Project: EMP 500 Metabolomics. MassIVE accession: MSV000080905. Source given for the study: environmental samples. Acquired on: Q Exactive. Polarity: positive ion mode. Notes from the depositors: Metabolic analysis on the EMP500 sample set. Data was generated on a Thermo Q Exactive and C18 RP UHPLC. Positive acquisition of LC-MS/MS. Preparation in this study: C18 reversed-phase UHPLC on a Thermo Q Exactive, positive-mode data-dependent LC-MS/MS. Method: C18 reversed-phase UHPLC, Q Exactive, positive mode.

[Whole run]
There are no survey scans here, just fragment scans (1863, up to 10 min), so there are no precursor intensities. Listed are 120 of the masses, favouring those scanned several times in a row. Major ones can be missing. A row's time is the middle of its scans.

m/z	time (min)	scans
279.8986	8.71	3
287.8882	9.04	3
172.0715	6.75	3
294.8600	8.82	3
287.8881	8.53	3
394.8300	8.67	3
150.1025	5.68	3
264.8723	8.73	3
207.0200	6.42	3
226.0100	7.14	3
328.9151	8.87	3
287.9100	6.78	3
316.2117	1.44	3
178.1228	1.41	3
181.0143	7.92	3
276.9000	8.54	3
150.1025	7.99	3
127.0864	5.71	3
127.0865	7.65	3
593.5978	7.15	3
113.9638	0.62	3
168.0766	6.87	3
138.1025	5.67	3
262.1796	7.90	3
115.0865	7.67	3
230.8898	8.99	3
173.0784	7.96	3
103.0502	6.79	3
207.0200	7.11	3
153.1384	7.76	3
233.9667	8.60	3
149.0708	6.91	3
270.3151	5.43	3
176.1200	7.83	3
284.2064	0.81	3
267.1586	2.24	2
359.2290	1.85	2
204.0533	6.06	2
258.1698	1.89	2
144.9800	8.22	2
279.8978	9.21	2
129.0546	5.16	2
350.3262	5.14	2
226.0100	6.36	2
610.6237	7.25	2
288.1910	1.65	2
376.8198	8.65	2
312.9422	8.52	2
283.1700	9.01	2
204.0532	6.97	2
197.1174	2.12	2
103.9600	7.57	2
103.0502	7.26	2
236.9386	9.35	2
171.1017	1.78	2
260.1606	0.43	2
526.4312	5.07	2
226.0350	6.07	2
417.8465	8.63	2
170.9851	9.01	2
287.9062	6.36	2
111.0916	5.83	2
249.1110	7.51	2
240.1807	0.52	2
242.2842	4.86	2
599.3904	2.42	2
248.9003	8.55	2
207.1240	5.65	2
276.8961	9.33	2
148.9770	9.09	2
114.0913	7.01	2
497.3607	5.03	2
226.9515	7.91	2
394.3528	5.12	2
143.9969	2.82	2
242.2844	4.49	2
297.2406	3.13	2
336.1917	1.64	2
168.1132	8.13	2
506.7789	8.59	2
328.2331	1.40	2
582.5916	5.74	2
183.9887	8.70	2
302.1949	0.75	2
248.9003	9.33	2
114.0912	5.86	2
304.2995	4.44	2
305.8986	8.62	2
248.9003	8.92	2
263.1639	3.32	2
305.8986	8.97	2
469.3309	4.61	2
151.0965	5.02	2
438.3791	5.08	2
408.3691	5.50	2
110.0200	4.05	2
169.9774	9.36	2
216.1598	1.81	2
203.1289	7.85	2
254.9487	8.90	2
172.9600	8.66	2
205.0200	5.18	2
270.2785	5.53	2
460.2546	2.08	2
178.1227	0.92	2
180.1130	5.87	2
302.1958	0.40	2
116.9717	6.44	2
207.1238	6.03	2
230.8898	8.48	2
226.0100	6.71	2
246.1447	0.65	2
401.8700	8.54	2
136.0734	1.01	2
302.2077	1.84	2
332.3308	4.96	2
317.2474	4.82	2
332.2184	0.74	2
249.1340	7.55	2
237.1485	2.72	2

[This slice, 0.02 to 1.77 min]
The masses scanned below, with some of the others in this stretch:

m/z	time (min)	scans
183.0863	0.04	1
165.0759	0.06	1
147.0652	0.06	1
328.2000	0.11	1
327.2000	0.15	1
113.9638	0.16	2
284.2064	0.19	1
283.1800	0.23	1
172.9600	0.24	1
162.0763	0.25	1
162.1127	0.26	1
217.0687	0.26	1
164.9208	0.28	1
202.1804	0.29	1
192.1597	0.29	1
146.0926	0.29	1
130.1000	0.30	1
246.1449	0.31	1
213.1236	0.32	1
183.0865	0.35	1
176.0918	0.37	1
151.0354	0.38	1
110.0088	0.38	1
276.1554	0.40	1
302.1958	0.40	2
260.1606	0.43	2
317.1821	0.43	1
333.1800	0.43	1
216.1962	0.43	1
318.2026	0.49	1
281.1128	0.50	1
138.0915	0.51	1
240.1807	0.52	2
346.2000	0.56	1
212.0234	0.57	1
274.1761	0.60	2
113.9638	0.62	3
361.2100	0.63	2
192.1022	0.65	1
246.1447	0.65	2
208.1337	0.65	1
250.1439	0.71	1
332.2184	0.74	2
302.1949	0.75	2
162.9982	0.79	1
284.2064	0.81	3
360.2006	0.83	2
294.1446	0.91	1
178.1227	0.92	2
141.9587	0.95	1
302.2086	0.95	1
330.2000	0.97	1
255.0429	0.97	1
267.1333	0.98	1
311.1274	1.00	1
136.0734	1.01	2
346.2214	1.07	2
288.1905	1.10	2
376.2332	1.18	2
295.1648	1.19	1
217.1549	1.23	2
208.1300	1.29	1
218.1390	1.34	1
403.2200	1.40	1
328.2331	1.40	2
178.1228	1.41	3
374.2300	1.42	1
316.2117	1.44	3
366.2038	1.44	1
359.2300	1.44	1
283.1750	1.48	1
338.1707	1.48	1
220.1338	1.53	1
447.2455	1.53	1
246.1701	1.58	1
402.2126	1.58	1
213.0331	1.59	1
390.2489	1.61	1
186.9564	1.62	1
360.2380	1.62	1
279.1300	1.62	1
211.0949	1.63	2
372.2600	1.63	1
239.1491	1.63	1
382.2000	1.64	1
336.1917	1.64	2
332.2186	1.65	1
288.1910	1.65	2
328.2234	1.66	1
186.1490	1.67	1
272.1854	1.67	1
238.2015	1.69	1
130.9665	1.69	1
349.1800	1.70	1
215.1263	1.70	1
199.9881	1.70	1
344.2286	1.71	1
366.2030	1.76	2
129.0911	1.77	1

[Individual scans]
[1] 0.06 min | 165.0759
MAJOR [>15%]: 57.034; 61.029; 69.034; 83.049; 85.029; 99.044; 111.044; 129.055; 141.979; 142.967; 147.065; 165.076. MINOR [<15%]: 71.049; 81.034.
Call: Composition C6H13O5+; not identified further. Confidence 1.00.
Peak assignments:
- 165.076 C6H13O5+ (precursor)
- 147.065 C6H11O4+ (H2O lost)
- 129.055 C6H9O3+ (2 H2O lost)
- 111.044 C6H7O2+ (3 H2O lost)
- 99.044 C5H7O2+
- 85.029 C4H5O2+
- 83.049 C5H7O+
- 81.034 C5H5O+
- 71.049 C4H7O+ (C2H6O4 lost)
- 69.034 C4H5O+
- 61.029 C2H5O2+ (C4H8O3 lost)
- 57.034 C3H5O+ (C3H8O4 lost)

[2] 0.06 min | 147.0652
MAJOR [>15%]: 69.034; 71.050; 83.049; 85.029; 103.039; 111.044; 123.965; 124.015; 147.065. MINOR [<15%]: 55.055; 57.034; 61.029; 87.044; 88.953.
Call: Composition C6H11O4+; not identified further. Confidence 1.00.
Peak assignments:
- 147.065 C6H11O4+ (precursor)
- 111.044 C6H7O2+ (2 H2O lost)
- 103.039 C4H7O3+ (C2H4O lost)
- 87.044 C4H7O2+ (C2H4O2 lost)
- 85.029 C4H5O2+ (C2H6O2 lost)
- 83.049 C5H7O+ (CH2O2 + H2O lost)
- 71.050 C4H7O+ (C2H4O3 lost)
- 69.034 C4H5O+ (C2H6O3 lost)
- 61.029 C2H5O2+ (C4H6O2 lost)
- 57.034 C3H5O+ (C3H6O3 lost)
- 55.055 C4H7+ (C2H4O4 lost)

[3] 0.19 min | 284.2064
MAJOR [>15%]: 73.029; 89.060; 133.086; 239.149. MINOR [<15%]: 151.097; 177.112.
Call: Ion C12H30NO6+, likely [M+NH4]+ of C12H26O6; structure open. Confidence 0.92.
Possible structures for C12H26O6 [M+NH4]+ (probability):
- 3,6,9,12,15-Pentaoxaheptadecan-1-ol, CCOCCOCCOCCOCCOCCO 54%
- something else 46%
Peak assignments:
- 239.149 C10H23O6+ (C2H7N lost)
- 151.097 C6H15O4+ (C6H15NO2 lost)
- 133.086 C6H13O3+
- 89.060 C4H9O2+
- 73.029 C3H5O2+

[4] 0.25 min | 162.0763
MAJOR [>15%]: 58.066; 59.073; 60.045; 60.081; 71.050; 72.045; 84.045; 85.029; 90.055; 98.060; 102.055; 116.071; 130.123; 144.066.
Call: Composition C6H12NO4+; not identified further. Confidence 1.00.
Peak assignments:
- 144.066 C6H10NO3+ (H2O lost)
- 116.071 C5H10NO2+ (CH2O2 lost)
- 102.055 C4H8NO2+ (C2H4O2 lost)
- 98.060 C5H8NO+ (CH2O2 + H2O lost)
- 90.055 C3H8NO2+ (C3H4O2 lost)
- 85.029 C4H5O2+ (C2H7NO2 lost)
- 84.045 C4H6NO+ (C2H6O3 lost)
- 72.045 C3H6NO+ (C3H6O3 lost)
- 71.050 C4H7O+ (C2H5NO3 lost)
- 60.081 C3H10N+ (C3H2O4 lost)
- 60.045 C2H6NO+ (C4H6O3 lost)
- 58.066 C3H8N+ (C3H4O4 lost)

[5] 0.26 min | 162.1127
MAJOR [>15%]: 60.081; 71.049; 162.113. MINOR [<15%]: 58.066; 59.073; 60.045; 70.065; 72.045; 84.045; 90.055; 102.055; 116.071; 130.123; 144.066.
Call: Composition C7H16NO3+; not identified further. Confidence 1.00.
Peak assignments:
- 162.113 C7H16NO3+ (precursor)
- 116.071 C5H10NO2+ (C2H6O lost)
- 102.055 C4H8NO2+ (C3H8O lost)
- 90.055 C3H8NO2+ (C4H8O lost)
- 84.045 C4H6NO+
- 72.045 C3H6NO+ (C4H10O2 lost)
- 71.049 C4H7O+ (C3H9NO2 lost)
- 70.065 C4H8N+ (C3H8O3 lost)
- 60.081 C3H10N+ (C4H6O3 lost)
- 60.045 C2H6NO+ (C5H10O2 lost)
- 58.066 C3H8N+ (C4H8O3 lost)

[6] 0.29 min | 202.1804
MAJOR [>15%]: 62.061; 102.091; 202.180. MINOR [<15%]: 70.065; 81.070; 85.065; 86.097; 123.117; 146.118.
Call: Neutral formula C11H23NO2 ([M+H]+); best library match 4-Hydroxy-1-(2-hydroxyethyl)-2,2,6,6-tetramethylpiperidine, SMILES CC1(C)CC(O)CC(C)(C)N1CCO.
Peak assignments:
- 202.180 C11H24NO2+ (precursor)
- 146.118 C7H16NO2+ (C4H8 lost)
- 123.117 C9H15+
- 102.091 C5H12NO+ (C6H12O lost)
- 85.065 C5H9O+ (C6H15NO lost)
- 81.070 C6H9+
- 62.061 C2H8NO+ (C9H16O lost)

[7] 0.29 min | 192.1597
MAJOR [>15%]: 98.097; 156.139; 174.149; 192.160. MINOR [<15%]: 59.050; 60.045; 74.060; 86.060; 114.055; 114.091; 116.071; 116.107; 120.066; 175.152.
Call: [M+H]+ of C9H21NO3. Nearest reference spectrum Triisopropanolamine, C(C)(O)CN(CC(C)O)CC(C)O; the fit is partial, so an isomer is as likely.
Peak assignments:
- 192.160 C9H22NO3+ (precursor)
- 174.149 C9H20NO2+ (H2O lost)
- 156.139 C9H18NO+ (2 H2O lost)
- 116.107 C6H14NO+ (C3H8O2 lost)
- 114.091 C6H12NO+
- 98.097 C6H12N+
- 59.050 C3H7O+ (C6H15NO2 lost)

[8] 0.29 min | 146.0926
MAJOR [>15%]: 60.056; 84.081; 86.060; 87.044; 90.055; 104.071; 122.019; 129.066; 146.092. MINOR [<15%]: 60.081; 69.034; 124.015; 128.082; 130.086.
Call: Ion C5H12N3O2+, likely [M+H]+ of C5H11N3O2; structure open. Confidence 0.94. Likely class: Carboxylic acids and derivatives.
Possible structures for C5H11N3O2 [M+H]+ (probability):
- 4-guanidinobutanoic acid, NC(N)=NCCCC(=O)O 44%
- 4-(hydrazinylmethylideneamino)butanoic acid, NN=CNCCCC(=O)O 17%
- something else 39%
Peak assignments:
- 146.092 C5H12N3O2+ (precursor)
- 129.066 C5H9N2O2+ (NH3 lost)
- 128.082 C5H10N3O+ (H2O lost)
- 104.071 C4H10NO2+ (CH2N2 lost)
- 90.055 C3H8NO2+ (C2H4N2 lost)
- 87.044 C4H7O2+ (CH5N3 lost)
- 86.060 C4H8NO+ (CH4N2O lost)
- 69.034 C4H5O+ (CH7N3O lost)
- 60.081 C3H10N+ (C2H2N2O2 lost)

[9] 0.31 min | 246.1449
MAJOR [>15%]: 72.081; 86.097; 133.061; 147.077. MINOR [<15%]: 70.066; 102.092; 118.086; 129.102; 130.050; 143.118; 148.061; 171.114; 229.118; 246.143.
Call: Comes out with scan 6, and together they fit one molecule, C11H23NO2, as [M+H]+ there and [M+2Na-H]+ here. Going by this scan only: Ion C10H20N3O4+, likely [M+H]+ of C10H19N3O4; structure open. Confidence 0.95. Likely class: Carboxylic acids and derivatives.
Peak assignments:
- 246.143 C10H20N3O4+ (precursor)
- 229.118 C10H17N2O4+ (NH3 lost)
- 171.114 C8H15N2O2+ (C2H5NO2 lost)
- 148.061 C5H10NO4+ (C5H10N2 lost)
- 147.077 C5H11N2O3+ (C5H9NO lost)
- 143.118 C7H15N2O+ (C3H5NO3 lost)
- 133.061 C4H9N2O3+ (C6H11NO lost)
- 130.050 C5H8NO3+ (C5H12N2O lost)
- 129.102 C6H13N2O+ (C4H7NO3 lost)
- 118.086 C5H12NO2+ (C5H8N2O2 lost)
- 102.092 C5H12NO+ (C5H8N2O3 lost)
- 86.097 C5H12N+ (C5H8N2O4 lost)
- 72.081 C4H10N+ (C6H10N2O4 lost)
- 70.066 C4H8N+ (C6H12N2O4 lost)

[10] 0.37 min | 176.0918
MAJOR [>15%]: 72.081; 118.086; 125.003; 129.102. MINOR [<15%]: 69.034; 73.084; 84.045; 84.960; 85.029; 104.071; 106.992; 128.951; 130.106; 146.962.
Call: Ion C7H14NO4+, likely [M+H]+ of C7H13NO4; structure open. Confidence 0.98. Likely class: Carboxylic acids and derivatives.
Possible structures for C7H13NO4 [M+H]+ (probability):
- 2-[(2-hydroxyacetyl)amino]-3-methylbutanoic acid, CC(C)C(NC(=O)CO)C(=O)O 14%
- something else 86%
Peak assignments:
- 118.086 C5H12NO2+ (C2H2O2 lost)
- 104.071 C4H10NO2+ (C3H4O2 lost)
- 85.029 C4H5O2+ (C3H9NO2 lost)
- 84.045 C4H6NO+ (C3H8O3 lost)
- 72.081 C4H10N+ (C3H4O4 lost)
- 69.034 C4H5O+ (C3H9NO3 lost)

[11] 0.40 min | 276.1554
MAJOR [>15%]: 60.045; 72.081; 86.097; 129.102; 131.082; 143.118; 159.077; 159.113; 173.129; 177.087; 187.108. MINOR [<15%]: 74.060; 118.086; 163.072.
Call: Ion C11H22N3O5+, likely [M+H]+ of C11H21N3O5; structure open. Confidence 0.95.
Possible structures for C11H21N3O5 [M+H]+ (probability):
- Gly-Thr-Val, CC(C)C(NC(=O)C(NC(=O)CN)C(C)O)C(=O)O 28%
- Ser-Ala-Val, CC(NC(=O)C(N)CO)C(=O)NC(C(=O)O)C(C)C 13%
- Ala-Ser-Val, CC(N)C(=O)NC(CO)C(=O)NC(C(=O)O)C(C)C 3%
- something else 56%
Peak assignments:
- 187.108 C8H15N2O3+ (C3H7NO2 lost)
- 177.087 C6H13N2O4+ (C5H9NO lost)
- 173.129 C8H17N2O2+ (C3H5NO3 lost)
- 163.072 C5H11N2O4+ (C6H11NO lost)
- 159.113 C7H15N2O2+ (C4H7NO3 lost)
- 159.077 C6H11N2O3+ (C5H11NO2 lost)
- 143.118 C7H15N2O+ (C4H7NO4 lost)
- 131.082 C5H11N2O2+ (C6H11NO3 lost)
- 129.102 C6H13N2O+ (C5H9NO4 lost)
- 118.086 C5H12NO2+ (C6H10N2O3 lost)
- 86.097 C5H12N+ (C6H10N2O5 lost)
- 74.060 C3H8NO+
- 72.081 C4H10N+
- 60.045 C2H6NO+

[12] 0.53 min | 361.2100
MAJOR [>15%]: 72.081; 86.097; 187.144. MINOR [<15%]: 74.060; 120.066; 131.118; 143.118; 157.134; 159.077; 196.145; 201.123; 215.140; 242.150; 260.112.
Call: Ion C15H29N4O6+, likely [M+H]+ of C15H28N4O6; structure open. Confidence 0.91.
Peak assignments:
- 260.112 C11H18NO6+ (C4H11N3 lost)
- 242.150 C11H20N3O3+ (C4H9NO3 lost)
- 215.140 C10H19N2O3+ (C5H10N2O3 lost)
- 201.123 C9H17N2O3+ (C6H12N2O3 lost)
- 196.145 C10H18N3O+ (C5H11NO5 lost)
- 187.144 C9H19N2O2+ (C6H10N2O4 lost)
- 159.077 C6H11N2O3+
- 157.134 C8H17N2O+
- 143.118 C7H15N2O+
- 131.118 C6H15N2O+
- 120.066 C4H10NO3+
- 86.097 C5H12N+
- 74.060 C3H8NO+
- 72.081 C4H10N+

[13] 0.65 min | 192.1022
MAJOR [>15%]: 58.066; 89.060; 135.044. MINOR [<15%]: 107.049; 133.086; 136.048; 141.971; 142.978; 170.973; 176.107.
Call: Composition C11H14NO2+; not identified further. Confidence 0.98.
Peak assignments:
- 135.044 C8H7O2+ (C3H7N lost)
- 107.049 C7H7O+ (C4H7NO lost)
- 58.066 C3H8N+ (C8H6O2 lost)

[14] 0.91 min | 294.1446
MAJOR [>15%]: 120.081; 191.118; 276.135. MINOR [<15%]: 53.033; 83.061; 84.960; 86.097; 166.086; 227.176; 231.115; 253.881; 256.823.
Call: Ion formula probably C14H20N3O4+. This ion alone may not settle the call. Confidence 0.51.
Peak assignments:
- 276.135 C14H18N3O3+ (H2O lost)
- 191.118 C11H15N2O+ (C3H5NO3 lost)
- 166.086 C9H12NO2+ (C5H8N2O2 lost)
- 120.081 C8H10N+ (C6H10N2O4 lost)
- 86.097 C5H12N+
- 83.061 C4H7N2+

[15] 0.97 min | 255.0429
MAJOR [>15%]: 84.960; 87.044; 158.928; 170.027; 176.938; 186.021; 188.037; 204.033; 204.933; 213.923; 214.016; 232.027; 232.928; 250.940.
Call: Likely iron adduct ion: FeC10H14N3Na+. Confidence 0.79.

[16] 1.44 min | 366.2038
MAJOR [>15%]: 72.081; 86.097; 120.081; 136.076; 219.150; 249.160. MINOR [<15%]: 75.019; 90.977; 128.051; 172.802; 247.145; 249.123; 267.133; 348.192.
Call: Ion C18H28N3O5+, likely [M+H]+ of C18H27N3O5; structure open. Confidence 0.98. Likely class: Polypeptides.
Peak assignments:
- 348.192 C18H26N3O4+ (H2O lost)
- 267.133 C13H19N2O4+ (C5H9NO lost)
- 249.160 C14H21N2O2+ (C4H7NO3 lost)
- 249.123 C13H17N2O3+ (C5H11NO2 lost)
- 247.145 C14H19N2O2+ (C4H9NO3 lost)
- 219.150 C13H19N2O+ (C5H9NO4 lost)
- 136.076 C8H10NO+
- 120.081 C8H10N+
- 86.097 C5H12N+
- 72.081 C4H10N+

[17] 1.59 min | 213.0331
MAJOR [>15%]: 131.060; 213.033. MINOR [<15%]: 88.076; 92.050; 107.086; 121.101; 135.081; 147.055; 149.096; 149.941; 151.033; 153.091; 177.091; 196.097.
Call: Ion C8H9N2O3S+, likely [M+H]+ of C8H8N2O3S; structure open.

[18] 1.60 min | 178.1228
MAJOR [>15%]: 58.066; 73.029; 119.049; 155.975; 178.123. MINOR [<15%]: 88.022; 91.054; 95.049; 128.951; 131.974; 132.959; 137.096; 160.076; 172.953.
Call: [M]+ of C11H16NO; best candidate, uncertain: trimethyl(phenacyl)azanium, C[N+](C)(C)CC(=O)c1ccccc1.

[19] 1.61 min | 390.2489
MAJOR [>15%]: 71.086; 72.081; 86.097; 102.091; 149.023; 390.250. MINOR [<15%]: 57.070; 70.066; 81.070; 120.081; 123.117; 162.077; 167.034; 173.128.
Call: Ion C19H36NO7+, likely [M+H]+ of C19H35NO7; structure open. Confidence 0.79.
Possible structures for C19H35NO7 [M+H]+ (probability):
- CC1(C)CC(OC(=O)CCC(=O)OCCOCCO)CC(C)(C)N1CCO (in silico) 16%
- something else 84%
Peak assignments:
- 390.250 C19H36NO7+ (precursor)
- 167.034 C8H7O4+
- 149.023 C8H5O3+
- 123.117 C9H15+
- 120.081 C8H10N+
- 102.091 C5H12NO+
- 86.097 C5H12N+
- 81.070 C6H9+
- 72.081 C4H10N+
- 71.086 C5H11+
- 70.066 C4H8N+
- 57.070 C4H9+

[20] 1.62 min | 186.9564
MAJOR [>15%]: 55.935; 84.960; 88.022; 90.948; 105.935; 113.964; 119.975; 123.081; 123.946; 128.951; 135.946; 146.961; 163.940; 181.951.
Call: Reads as inorganic or metal-containing ion. Confidence 0.80.

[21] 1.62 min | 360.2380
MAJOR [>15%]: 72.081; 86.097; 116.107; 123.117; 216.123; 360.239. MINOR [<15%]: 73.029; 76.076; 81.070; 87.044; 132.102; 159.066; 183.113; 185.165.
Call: Ion formula probably C18H34NO6+. Confidence 0.56.
Peak assignments:
- 360.239 C18H34NO6+ (precursor)
- 216.123 C10H18NO4+ (C8H16O2 lost)
- 159.066 C7H11O4+
- 132.102 C6H14NO2+
- 123.117 C9H15+
- 116.107 C6H14NO+
- 87.044 C4H7O2+
- 86.097 C5H12N+
- 81.070 C6H9+
- 76.076 C3H10NO+
- 73.029 C3H5O2+
- 72.081 C4H10N+

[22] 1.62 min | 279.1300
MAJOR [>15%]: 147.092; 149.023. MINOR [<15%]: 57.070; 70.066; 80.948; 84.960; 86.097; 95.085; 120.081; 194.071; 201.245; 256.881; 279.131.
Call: Small ions: 120.081 C8H10N+. Ranked ion formulas (unconfirmed): C9H19N4O6+ 0.65. The first would be C9H18N4O6 as [M+H]+. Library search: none.

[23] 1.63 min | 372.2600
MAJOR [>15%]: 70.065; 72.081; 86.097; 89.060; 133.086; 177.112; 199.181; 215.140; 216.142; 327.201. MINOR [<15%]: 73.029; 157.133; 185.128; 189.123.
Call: Ion formula probably C16H38NO8+. This scan alone may not settle the call. Confidence 0.79.
Peak assignments:
- 327.201 C14H31O8+ (C2H7N lost)
- 177.112 C8H17O4+
- 133.086 C6H13O3+
- 89.060 C4H9O2+
- 86.097 C5H12N+
- 73.029 C3H5O2+
- 72.081 C4H10N+
- 70.065 C4H8N+

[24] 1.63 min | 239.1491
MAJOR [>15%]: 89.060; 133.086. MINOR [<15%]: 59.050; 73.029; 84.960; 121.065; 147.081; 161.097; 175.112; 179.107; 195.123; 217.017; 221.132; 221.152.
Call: Likely pentaethylene glycol, OCCOCCOCCOCCOCCO or a close isomer (C10H22O6, [M+H]+). Confidence 0.78. Likely class: Organooxygen compounds.
Possible structures for C10H22O6 [M+H]+ (probability):
- pentaethylene glycol, OCCOCCOCCOCCOCCO 41%
- something else 59%
Peak assignments:
- 195.123 C8H19O5+ (C2H4O lost)
- 133.086 C6H13O3+ (C4H10O3 lost)
- 89.060 C4H9O2+ (C6H14O4 lost)
- 73.029 C3H5O2+
- 59.050 C3H7O+ (C7H16O5 lost)

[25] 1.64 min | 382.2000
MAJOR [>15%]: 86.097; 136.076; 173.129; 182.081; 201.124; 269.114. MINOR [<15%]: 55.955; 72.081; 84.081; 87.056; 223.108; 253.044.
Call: Tentatively Ile-Ser-Tyr, CCC(C)C(N)C(=O)NC(CO)C(=O)NC(Cc1ccc(O)cc1)C(=O)O or a related isomer (C18H27N3O6, [M+H]+). Confidence 0.53. Likely class: Polypeptides.
Peak assignments:
- 269.114 C12H17N2O5+ (C6H11NO lost)
- 223.108 C11H15N2O3+ (C7H13NO3 lost)
- 201.124 C9H17N2O3+ (C9H11NO3 lost)
- 182.081 C9H12NO3+
- 173.129 C8H17N2O2+
- 136.076 C8H10NO+
- 87.056 C3H7N2O+
- 86.097 C5H12N+
- 84.081 C5H10N+
- 72.081 C4H10N+

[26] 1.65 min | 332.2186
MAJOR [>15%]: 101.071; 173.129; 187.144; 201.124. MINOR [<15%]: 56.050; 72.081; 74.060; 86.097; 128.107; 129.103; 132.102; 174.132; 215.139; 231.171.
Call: Ion C15H30N3O5+, likely [M+H]+ of C15H29N3O5; structure open. Confidence 0.98.
Possible structures for C15H29N3O5 [M+H]+ (probability):
- Thr-Val-Leu, CC(C)CC(NC(=O)C(NC(=O)C(N)C(C)O)C(C)C)C(=O)O 20%
- Thr-Val-Ile, CCC(C)C(NC(=O)C(NC(=O)C(N)C(C)O)C(C)C)C(=O)O 14%
- something else 66%
Peak assignments:
- 215.139 C10H19N2O3+ (C5H11NO2 lost)
- 201.124 C9H17N2O3+ (C6H13NO2 lost)
- 187.144 C9H19N2O2+ (C6H11NO3 lost)
- 173.129 C8H17N2O2+ (C7H13NO3 lost)
- 128.107 C7H14NO+
- 101.071 C4H9N2O+
- 86.097 C5H12N+
- 74.060 C3H8NO+
- 72.081 C4H10N+

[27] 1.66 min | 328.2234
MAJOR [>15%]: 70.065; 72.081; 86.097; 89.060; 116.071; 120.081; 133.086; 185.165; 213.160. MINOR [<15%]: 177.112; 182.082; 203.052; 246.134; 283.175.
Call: Ion C16H30N3O4+, likely [M+H]+ of C16H29N3O4; structure open. Confidence 0.97.
Possible structures for C16H29N3O4 [M+H]+ (probability):
- Val-Ile-Pro, CCC(C)C(NC(=O)C(N)C(C)C)C(=O)N1CCCC1C(=O)O 15%
- Val-Leu-Pro, CC(C)CC(NC(=O)C(N)C(C)C)C(=O)N1CCCC1C(=O)O 14%
- Leu-Val-Pro, CC(C)CC(N)C(=O)NC(C(=O)N1CCCC1C(=O)O)C(C)C 8%
- Ile-Val-Pro, CCC(C)C(N)C(=O)NC(C(=O)N1CCCC1C(=O)O)C(C)C 5%
- something else 58%
Peak assignments:
- 213.160 C11H21N2O2+ (C5H9NO2 lost)
- 185.165 C10H21N2O+ (C6H9NO3 lost)
- 182.082 C9H12NO3+ (C7H18N2O lost)
- 120.081 C8H10N+
- 116.071 C5H10NO2+
- 86.097 C5H12N+
- 72.081 C4H10N+
- 70.065 C4H8N+

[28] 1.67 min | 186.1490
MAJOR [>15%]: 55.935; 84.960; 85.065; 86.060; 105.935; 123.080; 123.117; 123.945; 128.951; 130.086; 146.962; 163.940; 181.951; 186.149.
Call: Composition C10H20NO2+; not identified further.

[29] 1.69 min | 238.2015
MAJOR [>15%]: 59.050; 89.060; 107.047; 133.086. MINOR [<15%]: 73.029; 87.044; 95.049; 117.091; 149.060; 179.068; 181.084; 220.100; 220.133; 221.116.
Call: Ion formula probably C11H28NO4+. Confidence 0.66.
Possible structures for C11H24O4 [M+NH4]+ (probability):
- 2-[2-(2-pentoxyethoxy)ethoxy]ethanol, CCCCCOCCOCCOCCO 6%
- 1-[2-[2-(2-methoxyethoxy)ethoxy]ethoxy]butane, CCCCOCCOCCOCCOC 4%
- something else 90%
Peak assignments:
- 117.091 C6H13O2+
- 95.049 C6H7O+
- 89.060 C4H9O2+
- 87.044 C4H7O2+
- 73.029 C3H5O2+
- 59.050 C3H7O+

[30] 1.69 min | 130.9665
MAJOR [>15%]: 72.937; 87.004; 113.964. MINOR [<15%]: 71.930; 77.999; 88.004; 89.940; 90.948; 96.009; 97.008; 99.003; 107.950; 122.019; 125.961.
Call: Likely iron adduct ion: FeC2H5NO2+. Confidence 0.97.

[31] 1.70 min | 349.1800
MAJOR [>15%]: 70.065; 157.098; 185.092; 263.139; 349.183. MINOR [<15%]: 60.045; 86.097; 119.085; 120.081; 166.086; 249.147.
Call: Ion formula probably C14H26N3O7+. What was isolated is the M+1 isotope of that ion. Confidence 0.54.

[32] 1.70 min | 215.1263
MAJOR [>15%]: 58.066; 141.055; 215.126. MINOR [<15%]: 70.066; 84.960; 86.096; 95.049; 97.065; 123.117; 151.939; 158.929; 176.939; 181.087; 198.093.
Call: Small ions: 123.117 C9H15+, 97.065 C6H9O+, 95.049 C6H7O+, 86.096 C5H12N+, 70.066 C4H8N+, 58.066 C3H8N+. No confident formula. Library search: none.

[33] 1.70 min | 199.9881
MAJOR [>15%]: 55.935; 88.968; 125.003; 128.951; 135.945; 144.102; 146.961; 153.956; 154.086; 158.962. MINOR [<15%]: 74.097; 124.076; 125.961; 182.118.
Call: Reads as inorganic or metal-containing ion. Confidence 0.80.

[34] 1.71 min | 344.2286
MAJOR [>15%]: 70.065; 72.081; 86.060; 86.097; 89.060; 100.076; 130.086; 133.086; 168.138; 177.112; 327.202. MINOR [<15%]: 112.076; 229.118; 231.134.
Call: Ion formula probably C15H30N5O4+. Confidence 0.59.
Peak assignments:
- 327.202 C15H27N4O4+ (NH3 lost)
- 231.134 C10H19N2O4+ (C5H11N3 lost)
- 168.138 C10H18NO+ (C5H12N4O3 lost)
- 130.086 C6H12NO2+
- 112.076 C6H10NO+
- 100.076 C5H10NO+
- 86.097 C5H12N+
- 86.060 C4H8NO+
- 72.081 C4H10N+
- 70.065 C4H8N+

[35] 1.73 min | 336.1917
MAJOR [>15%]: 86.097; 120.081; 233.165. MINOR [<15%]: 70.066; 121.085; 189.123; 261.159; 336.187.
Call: Tentatively Leu-Phe-Gly, CC(C)CC(N)C(=O)NC(Cc1ccccc1)C(=O)NCC(=O)O or a related isomer (C17H25N3O4, [M+H]+). Confidence 0.52.
Possible structures for C17H25N3O4 [M+H]+ (probability):
- Leu-Phe-Gly, CC(C)CC(N)C(=O)NC(Cc1ccccc1)C(=O)NCC(=O)O 38%
- Ile-Phe-Gly, CCC(C)C(N)C(=O)NC(Cc1ccccc1)C(=O)NCC(=O)O 7%
- something else 55%
Peak assignments:
- 261.159 C15H21N2O2+ (C2H5NO2 lost)
- 233.165 C14H21N2O+ (C3H5NO3 lost)
- 189.123 C8H17N2O3+ (C9H9NO lost)
- 120.081 C8H10N+
- 86.097 C5H12N+

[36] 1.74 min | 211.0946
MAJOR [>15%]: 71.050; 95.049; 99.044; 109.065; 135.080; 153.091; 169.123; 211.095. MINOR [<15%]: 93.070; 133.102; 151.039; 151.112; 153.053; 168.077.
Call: Ion formula probably C9H16NaO4+. Confidence 0.77.
Peak assignments:
- 211.095 C9H16NaO4+ (precursor)
- 153.091 C9H13O2+
- 153.053 C6H10NaO3+ (C3H6O lost)
- 135.080 C9H11O+
- 109.065 C7H9O+
- 99.044 C5H7O2+ (C4H9NaO2 lost)
- 95.049 C6H7O+
- 93.070 C7H9+
- 71.050 C4H7O+ (C5H9NaO3 lost)

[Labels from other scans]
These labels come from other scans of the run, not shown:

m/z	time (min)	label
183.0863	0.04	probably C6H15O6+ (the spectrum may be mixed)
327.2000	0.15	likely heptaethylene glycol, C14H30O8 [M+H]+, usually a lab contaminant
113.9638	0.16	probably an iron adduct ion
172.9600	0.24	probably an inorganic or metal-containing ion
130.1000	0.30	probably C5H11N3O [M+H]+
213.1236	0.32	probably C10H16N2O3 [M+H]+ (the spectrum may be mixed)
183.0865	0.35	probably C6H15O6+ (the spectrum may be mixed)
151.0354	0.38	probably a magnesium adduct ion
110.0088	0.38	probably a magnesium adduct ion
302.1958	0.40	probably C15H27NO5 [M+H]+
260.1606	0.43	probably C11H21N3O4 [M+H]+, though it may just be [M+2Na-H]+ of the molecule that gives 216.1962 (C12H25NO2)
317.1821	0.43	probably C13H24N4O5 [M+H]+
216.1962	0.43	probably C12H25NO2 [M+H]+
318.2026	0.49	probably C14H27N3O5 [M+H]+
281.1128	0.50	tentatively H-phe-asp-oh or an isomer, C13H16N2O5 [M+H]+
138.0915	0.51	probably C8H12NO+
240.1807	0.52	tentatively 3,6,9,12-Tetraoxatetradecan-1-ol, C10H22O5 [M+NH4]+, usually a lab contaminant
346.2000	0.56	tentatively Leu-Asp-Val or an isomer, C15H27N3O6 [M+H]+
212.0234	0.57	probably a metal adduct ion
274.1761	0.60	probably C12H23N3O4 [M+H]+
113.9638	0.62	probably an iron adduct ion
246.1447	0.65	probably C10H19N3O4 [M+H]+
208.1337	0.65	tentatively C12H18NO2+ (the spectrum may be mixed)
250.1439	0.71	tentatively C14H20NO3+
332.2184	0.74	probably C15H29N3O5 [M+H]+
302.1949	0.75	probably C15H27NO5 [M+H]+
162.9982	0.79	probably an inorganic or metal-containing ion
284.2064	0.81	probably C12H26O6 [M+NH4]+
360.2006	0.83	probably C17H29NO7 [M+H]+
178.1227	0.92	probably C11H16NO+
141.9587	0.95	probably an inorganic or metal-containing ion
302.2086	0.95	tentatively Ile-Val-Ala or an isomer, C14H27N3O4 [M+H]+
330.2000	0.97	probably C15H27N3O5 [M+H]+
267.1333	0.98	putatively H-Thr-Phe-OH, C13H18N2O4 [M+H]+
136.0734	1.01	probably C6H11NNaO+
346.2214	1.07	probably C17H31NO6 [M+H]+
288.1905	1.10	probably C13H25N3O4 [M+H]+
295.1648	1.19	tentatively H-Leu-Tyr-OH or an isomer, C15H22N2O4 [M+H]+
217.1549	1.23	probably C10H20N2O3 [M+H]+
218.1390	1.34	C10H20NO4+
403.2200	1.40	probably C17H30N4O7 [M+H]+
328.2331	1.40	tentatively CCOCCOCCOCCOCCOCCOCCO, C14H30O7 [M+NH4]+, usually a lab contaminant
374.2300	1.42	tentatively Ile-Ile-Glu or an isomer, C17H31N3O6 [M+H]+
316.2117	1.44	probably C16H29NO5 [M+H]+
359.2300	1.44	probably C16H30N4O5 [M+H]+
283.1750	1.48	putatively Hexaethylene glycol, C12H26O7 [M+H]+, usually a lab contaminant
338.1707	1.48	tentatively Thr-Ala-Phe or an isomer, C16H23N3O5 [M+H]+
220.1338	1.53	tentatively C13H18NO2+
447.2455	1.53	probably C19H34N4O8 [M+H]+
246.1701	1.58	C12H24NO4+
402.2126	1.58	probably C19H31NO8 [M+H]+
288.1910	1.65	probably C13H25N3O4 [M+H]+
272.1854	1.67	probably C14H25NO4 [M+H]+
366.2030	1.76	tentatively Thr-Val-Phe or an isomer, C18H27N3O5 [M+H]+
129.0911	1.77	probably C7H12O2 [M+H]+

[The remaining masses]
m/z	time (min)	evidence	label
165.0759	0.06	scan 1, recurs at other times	C6H13O5+ (perhaps background, or a peak's tail)
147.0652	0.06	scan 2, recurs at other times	C6H11O4+ (perhaps background, or a peak's tail)
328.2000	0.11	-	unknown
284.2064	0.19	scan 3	probably C12H26O6 [M+NH4]+
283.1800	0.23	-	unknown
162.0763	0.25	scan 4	C6H12NO4+
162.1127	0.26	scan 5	C7H16NO3+
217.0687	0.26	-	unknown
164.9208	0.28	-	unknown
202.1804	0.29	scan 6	putatively 4-Hydroxy-1-(2-hydroxyethyl)-2,2,6,6-tetramethylpiperidine, C11H23NO2 [M+H]+, usually a lab contaminant
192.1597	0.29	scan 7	tentatively Triisopropanolamine or an isomer, C9H21NO3 [M+H]+, usually a lab contaminant
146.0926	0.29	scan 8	probably C5H11N3O2 [M+H]+
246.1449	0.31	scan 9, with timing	probably C10H19N3O4 [M+H]+, though it may just be [M+2Na-H]+ of the molecule that gives 202.1804 (C11H23NO2), usually a lab contaminant
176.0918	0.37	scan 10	probably C7H13NO4 [M+H]+
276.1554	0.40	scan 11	probably C11H21N3O5 [M+H]+
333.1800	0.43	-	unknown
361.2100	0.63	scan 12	probably C15H28N4O6 [M+H]+
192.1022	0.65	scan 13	C11H14NO2+
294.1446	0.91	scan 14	tentatively C14H20N3O4+
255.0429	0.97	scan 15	probably an iron adduct ion
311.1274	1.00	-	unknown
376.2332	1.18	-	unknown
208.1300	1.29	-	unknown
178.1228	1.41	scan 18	tentatively trimethyl(phenacyl)azanium, C11H16NO [M]+
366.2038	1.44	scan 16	probably C18H27N3O5 [M+H]+
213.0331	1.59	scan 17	probably C8H8N2O3S [M+H]+
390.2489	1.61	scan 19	probably C19H35NO7 [M+H]+
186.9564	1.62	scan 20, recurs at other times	probably an inorganic or metal-containing ion (perhaps background, or a peak's tail)
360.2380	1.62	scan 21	tentatively C18H34NO6+
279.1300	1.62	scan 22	unknown
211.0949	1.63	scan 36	tentatively C9H16NaO4+
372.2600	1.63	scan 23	tentatively C16H38NO8+
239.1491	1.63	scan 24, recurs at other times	likely pentaethylene glycol or an isomer, C10H22O6 [M+H]+, usually a lab contaminant (perhaps background, or a peak's tail)
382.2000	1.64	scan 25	tentatively Ile-Ser-Tyr or an isomer, C18H27N3O6 [M+H]+
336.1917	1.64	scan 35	tentatively Leu-Phe-Gly or an isomer, C17H25N3O4 [M+H]+
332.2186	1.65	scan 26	probably C15H29N3O5 [M+H]+
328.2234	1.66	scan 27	probably C16H29N3O4 [M+H]+
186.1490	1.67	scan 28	probably C10H20NO2+
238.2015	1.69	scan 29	tentatively C11H28NO4+
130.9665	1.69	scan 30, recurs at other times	probably an iron adduct ion (perhaps background, or a peak's tail)
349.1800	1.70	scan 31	perhaps an isotope peak of C14H26N3O7+
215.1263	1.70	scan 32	unknown
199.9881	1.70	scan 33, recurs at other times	probably an inorganic or metal-containing ion (perhaps background, or a peak's tail)
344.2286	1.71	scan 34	tentatively C15H30N5O4+